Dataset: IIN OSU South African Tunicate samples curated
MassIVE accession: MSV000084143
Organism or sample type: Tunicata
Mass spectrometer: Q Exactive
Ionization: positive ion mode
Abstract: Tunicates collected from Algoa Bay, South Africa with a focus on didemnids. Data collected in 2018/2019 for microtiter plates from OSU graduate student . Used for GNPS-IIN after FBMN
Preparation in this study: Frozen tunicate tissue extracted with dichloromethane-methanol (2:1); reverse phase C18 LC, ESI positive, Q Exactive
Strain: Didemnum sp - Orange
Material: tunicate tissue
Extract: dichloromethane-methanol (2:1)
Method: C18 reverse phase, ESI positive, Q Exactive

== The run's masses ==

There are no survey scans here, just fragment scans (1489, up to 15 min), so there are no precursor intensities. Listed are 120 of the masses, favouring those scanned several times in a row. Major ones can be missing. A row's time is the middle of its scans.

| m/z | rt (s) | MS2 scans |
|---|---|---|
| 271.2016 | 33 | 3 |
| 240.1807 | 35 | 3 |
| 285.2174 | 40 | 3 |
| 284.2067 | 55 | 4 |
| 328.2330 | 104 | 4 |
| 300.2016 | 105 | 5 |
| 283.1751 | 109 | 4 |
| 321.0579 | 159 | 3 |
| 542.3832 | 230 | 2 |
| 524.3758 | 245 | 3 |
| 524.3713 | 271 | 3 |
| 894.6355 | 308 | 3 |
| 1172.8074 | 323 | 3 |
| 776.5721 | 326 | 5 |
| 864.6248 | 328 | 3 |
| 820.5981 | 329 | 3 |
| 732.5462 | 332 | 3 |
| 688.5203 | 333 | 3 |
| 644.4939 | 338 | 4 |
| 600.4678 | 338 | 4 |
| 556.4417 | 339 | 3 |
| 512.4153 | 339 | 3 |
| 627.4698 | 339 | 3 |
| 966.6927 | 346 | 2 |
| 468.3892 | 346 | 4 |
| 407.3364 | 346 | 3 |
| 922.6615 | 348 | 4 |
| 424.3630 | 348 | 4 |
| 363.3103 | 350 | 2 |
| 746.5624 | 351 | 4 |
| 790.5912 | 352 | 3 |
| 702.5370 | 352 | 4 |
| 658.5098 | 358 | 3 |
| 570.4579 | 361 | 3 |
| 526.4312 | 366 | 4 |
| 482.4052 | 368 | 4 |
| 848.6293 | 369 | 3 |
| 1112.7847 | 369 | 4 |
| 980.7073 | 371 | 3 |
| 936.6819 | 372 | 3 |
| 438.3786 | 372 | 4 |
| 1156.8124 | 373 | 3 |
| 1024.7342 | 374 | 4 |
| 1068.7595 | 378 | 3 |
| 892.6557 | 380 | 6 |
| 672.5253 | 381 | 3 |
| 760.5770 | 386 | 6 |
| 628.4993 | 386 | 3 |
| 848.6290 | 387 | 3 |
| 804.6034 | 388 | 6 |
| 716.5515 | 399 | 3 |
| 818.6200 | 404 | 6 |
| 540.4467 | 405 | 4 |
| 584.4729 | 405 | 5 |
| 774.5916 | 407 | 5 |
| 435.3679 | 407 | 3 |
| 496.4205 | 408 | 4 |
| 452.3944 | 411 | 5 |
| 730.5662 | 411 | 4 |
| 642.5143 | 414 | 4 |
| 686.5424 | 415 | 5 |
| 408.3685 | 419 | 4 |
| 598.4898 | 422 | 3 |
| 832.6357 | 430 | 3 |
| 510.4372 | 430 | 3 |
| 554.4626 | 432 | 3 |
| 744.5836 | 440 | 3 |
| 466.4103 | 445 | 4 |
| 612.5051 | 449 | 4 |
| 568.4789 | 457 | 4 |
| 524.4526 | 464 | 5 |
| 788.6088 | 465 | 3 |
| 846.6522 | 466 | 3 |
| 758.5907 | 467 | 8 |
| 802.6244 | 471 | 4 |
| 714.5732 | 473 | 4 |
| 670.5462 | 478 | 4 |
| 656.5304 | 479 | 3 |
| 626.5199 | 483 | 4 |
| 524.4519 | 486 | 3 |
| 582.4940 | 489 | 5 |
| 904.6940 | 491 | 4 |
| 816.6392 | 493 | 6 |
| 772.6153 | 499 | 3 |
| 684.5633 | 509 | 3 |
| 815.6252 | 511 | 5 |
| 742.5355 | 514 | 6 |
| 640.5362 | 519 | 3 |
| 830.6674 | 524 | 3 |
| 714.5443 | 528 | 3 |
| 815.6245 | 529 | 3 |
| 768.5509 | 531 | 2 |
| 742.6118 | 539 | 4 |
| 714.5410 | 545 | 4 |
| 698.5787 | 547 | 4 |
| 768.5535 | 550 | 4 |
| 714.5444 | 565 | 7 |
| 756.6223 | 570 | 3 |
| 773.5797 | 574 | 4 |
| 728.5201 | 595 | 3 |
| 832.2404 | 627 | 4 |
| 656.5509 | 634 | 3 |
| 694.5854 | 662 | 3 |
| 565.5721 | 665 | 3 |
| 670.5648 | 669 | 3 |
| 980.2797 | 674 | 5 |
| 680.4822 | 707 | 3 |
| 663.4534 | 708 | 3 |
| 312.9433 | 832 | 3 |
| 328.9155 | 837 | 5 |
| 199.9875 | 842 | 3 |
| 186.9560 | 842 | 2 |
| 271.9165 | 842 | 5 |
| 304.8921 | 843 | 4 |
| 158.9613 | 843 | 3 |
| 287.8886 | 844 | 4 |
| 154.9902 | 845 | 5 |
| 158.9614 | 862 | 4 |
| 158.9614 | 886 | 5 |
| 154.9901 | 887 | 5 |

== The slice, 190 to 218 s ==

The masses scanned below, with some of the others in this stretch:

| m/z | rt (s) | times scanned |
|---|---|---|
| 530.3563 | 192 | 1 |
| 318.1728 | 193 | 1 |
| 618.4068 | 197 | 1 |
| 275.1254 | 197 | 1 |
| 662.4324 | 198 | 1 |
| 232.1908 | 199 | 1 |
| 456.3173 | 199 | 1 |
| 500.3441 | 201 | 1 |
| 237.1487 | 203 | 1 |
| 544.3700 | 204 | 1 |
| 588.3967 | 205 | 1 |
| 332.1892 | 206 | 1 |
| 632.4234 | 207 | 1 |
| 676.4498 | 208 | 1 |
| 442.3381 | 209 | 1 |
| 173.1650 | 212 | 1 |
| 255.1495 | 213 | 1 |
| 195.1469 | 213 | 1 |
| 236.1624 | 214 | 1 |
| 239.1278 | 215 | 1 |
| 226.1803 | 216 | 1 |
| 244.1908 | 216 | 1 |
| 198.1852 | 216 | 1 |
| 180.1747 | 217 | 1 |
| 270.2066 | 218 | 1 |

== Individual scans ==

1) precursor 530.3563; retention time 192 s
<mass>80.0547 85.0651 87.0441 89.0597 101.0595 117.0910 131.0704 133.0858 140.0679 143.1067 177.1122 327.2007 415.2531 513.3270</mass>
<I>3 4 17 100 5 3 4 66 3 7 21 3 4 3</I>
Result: Ion C24H52NO11+, likely [M+NH4]+ of C24H48O11; structure open. Likely class: Organooxygen compounds.

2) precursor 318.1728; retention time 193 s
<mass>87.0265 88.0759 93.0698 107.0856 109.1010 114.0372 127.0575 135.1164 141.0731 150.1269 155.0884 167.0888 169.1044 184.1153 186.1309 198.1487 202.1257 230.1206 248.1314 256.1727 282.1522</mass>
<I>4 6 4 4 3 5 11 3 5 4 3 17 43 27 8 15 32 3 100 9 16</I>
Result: Precursor loses 2 H2O to 282.1522. Ion C15H28NO4S+, likely [M+H]+ of C15H27NO4S; structure open. Likely class: Carboxylic acids and derivatives.

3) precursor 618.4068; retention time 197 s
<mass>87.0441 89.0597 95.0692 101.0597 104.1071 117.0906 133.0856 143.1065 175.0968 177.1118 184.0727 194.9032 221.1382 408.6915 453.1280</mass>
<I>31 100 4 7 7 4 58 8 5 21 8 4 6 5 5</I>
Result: Ion formula C28H60NO13+; adduct and structure open.

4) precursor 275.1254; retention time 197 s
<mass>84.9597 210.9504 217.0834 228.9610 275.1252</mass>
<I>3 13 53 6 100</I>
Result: Ion formula C14H20NaO4+; adduct and structure open.

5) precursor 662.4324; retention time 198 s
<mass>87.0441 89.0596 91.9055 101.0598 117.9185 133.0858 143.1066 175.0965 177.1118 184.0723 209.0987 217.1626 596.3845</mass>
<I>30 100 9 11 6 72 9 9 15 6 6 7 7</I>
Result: Ion C30H64NO14+, likely [M+NH4]+ of C30H60O14; structure open.

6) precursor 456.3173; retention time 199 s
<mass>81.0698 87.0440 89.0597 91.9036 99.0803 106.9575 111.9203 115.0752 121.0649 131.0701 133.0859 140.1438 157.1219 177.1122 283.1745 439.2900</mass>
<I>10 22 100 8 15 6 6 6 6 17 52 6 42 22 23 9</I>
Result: Ion C21H46NO9+, likely [M+NH4]+ of C21H42O9; structure open.

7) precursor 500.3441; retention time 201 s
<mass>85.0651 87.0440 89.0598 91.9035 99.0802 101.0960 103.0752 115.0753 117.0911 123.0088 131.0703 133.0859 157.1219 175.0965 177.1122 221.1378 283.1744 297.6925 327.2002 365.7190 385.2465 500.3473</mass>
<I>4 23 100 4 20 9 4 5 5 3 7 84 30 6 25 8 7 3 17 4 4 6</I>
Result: Tentative composition C23H50NO10+.

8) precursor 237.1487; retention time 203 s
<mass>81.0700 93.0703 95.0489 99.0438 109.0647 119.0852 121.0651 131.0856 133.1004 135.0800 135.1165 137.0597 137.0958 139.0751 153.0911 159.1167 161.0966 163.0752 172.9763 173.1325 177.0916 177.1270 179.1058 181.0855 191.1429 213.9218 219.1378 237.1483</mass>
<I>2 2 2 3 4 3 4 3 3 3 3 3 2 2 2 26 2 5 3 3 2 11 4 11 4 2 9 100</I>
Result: Ion formula C14H21O3+; adduct and structure open.

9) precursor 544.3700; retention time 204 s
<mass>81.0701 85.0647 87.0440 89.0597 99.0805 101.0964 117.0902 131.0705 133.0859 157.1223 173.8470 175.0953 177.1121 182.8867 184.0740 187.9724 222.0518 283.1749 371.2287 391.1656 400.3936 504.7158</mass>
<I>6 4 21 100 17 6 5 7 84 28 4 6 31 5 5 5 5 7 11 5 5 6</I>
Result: Ion C25H54NO11+, likely [M+NH4]+ of C25H50O11; structure open.

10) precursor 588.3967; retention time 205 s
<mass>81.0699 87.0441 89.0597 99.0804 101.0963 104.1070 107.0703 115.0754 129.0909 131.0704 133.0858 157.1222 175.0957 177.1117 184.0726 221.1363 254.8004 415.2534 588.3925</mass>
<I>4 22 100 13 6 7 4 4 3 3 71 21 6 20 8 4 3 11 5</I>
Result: Ion C27H58NO12+, likely [M+NH4]+ of C27H54O12; structure open.
Possible structures for C27H54O12 [M+NH4]+ (probability): CC(C)OCCOCCOCCOCCOCCOCCOCCOCCOCCOCC(=O)OC(C)(C)C: 0.18; not listed: 0.82

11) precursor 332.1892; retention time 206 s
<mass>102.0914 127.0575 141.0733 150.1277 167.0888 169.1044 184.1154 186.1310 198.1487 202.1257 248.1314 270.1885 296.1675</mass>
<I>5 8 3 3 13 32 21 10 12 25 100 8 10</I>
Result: Ion C16H30NO4S+, likely [M+H]+ of C16H29NO4S; structure open.

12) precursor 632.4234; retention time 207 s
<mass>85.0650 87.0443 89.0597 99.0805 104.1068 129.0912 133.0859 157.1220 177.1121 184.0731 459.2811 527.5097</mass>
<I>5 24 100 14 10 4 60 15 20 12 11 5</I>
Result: Ion C29H62NO13+, likely [M+NH4]+ of C29H58O13; structure open.
Possible structures for C29H58O13 [M+NH4]+ (probability): C=CCOCCOCCOCCOCCOCCOCCOCCOCCOCCOCCOCCOCCOCC: 0.23; not listed: 0.77

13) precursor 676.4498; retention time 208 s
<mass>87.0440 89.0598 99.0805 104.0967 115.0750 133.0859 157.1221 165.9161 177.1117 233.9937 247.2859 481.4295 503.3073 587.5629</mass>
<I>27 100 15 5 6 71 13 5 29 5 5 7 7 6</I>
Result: By mass alone: 99.0805 C6H11O+, 89.0598 C4H9O2+, 87.0440 C4H7O2+. Possible markers: 89.0598 (polyethylene glycol unit).

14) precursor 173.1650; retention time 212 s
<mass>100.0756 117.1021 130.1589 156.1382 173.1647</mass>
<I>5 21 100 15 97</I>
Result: Ion C9H21N2O+, likely [M+H]+ of C9H20N2O; structure open.
Possible structures for C9H20N2O [M+H]+ (probability): 1,1-dibutylurea, CCCCN(CCCC)C(N)=O: 0.46; not listed: 0.54

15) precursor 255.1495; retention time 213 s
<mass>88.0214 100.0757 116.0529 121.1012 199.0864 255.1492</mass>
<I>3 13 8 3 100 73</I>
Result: Ion C16H19N2O+, likely [M+H]+ of C16H18N2O; structure open.

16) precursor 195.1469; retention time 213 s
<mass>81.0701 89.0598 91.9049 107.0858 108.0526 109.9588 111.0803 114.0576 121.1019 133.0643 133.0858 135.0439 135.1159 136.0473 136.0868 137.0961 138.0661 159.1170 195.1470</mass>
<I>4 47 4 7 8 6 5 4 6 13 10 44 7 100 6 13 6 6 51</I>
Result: Comes out with scan 14, and together they fit one molecule, C9H20N2O, as [M+H]+ there and [M+Na]+ here. So this ion is probably C9H20N2NaO+.

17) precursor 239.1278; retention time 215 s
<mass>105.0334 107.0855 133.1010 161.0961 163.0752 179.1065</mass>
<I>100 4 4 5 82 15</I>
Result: Ion C13H19O4+, likely [M+H]+ of C13H18O4; structure open.

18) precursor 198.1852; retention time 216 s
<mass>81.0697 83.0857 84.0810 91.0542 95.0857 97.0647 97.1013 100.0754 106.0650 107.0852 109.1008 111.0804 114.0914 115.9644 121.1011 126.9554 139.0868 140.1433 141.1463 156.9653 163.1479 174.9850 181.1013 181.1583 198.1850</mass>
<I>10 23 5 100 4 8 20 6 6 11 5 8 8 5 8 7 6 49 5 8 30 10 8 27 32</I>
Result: Ion formula C12H24NO+; adduct and structure open.

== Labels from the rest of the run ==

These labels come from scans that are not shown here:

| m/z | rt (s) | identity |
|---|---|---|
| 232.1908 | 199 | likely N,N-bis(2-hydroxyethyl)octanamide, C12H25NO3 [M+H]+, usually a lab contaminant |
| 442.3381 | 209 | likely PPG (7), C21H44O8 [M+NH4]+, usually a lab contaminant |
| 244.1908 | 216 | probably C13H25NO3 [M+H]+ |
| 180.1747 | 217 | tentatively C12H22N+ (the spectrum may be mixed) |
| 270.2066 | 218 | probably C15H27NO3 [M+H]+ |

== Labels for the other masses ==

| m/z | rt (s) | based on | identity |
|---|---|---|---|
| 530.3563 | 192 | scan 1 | probably C24H48O11 [M+NH4]+ |
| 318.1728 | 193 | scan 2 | probably C15H27NO4S [M+H]+ |
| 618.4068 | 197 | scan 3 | C28H60NO13+ |
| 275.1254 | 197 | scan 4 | C14H20NaO4+ |
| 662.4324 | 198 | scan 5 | probably C30H60O14 [M+NH4]+ |
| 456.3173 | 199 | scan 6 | probably C21H42O9 [M+NH4]+, in a PEG-type series, so probably a contaminant |
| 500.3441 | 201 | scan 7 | tentatively C23H50NO10+, in a PEG-type series, so probably a contaminant |
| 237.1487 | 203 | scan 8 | C14H21O3+ |
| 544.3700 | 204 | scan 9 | probably C25H50O11 [M+NH4]+, in a PEG-type series, so probably a contaminant |
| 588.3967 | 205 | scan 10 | probably C27H54O12 [M+NH4]+, in a PEG-type series, so probably a contaminant |
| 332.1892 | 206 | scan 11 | probably C16H29NO4S [M+H]+ |
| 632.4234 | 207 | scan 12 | probably C29H58O13 [M+NH4]+, in a PEG-type series, so probably a contaminant |
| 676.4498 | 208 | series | probably an ethoxylated polymer, one of a series with steps of C2H4O |
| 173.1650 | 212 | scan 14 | probably C9H20N2O [M+H]+ |
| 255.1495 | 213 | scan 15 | probably C16H18N2O [M+H]+ |
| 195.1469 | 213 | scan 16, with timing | probably [M+Na]+ of the molecule that gives 173.1650 (C9H20N2O) |
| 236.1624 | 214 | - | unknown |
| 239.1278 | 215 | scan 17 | probably C13H18O4 [M+H]+ |
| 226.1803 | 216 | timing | probably [M+H-H2O]+ of the molecule that gives 244.1908 (C13H25NO3) |
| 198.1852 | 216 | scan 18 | C12H24NO+ |

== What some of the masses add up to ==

- At 212 s, 2 masses probably come from one molecule, C9H20N2O: 173.1650 [M+H]+ and 195.1469 [M+Na]+.
- At 216 s, 2 masses probably come from one molecule, C13H25NO3: 244.1908 [M+H]+ and 226.1803 [M+H-H2O]+.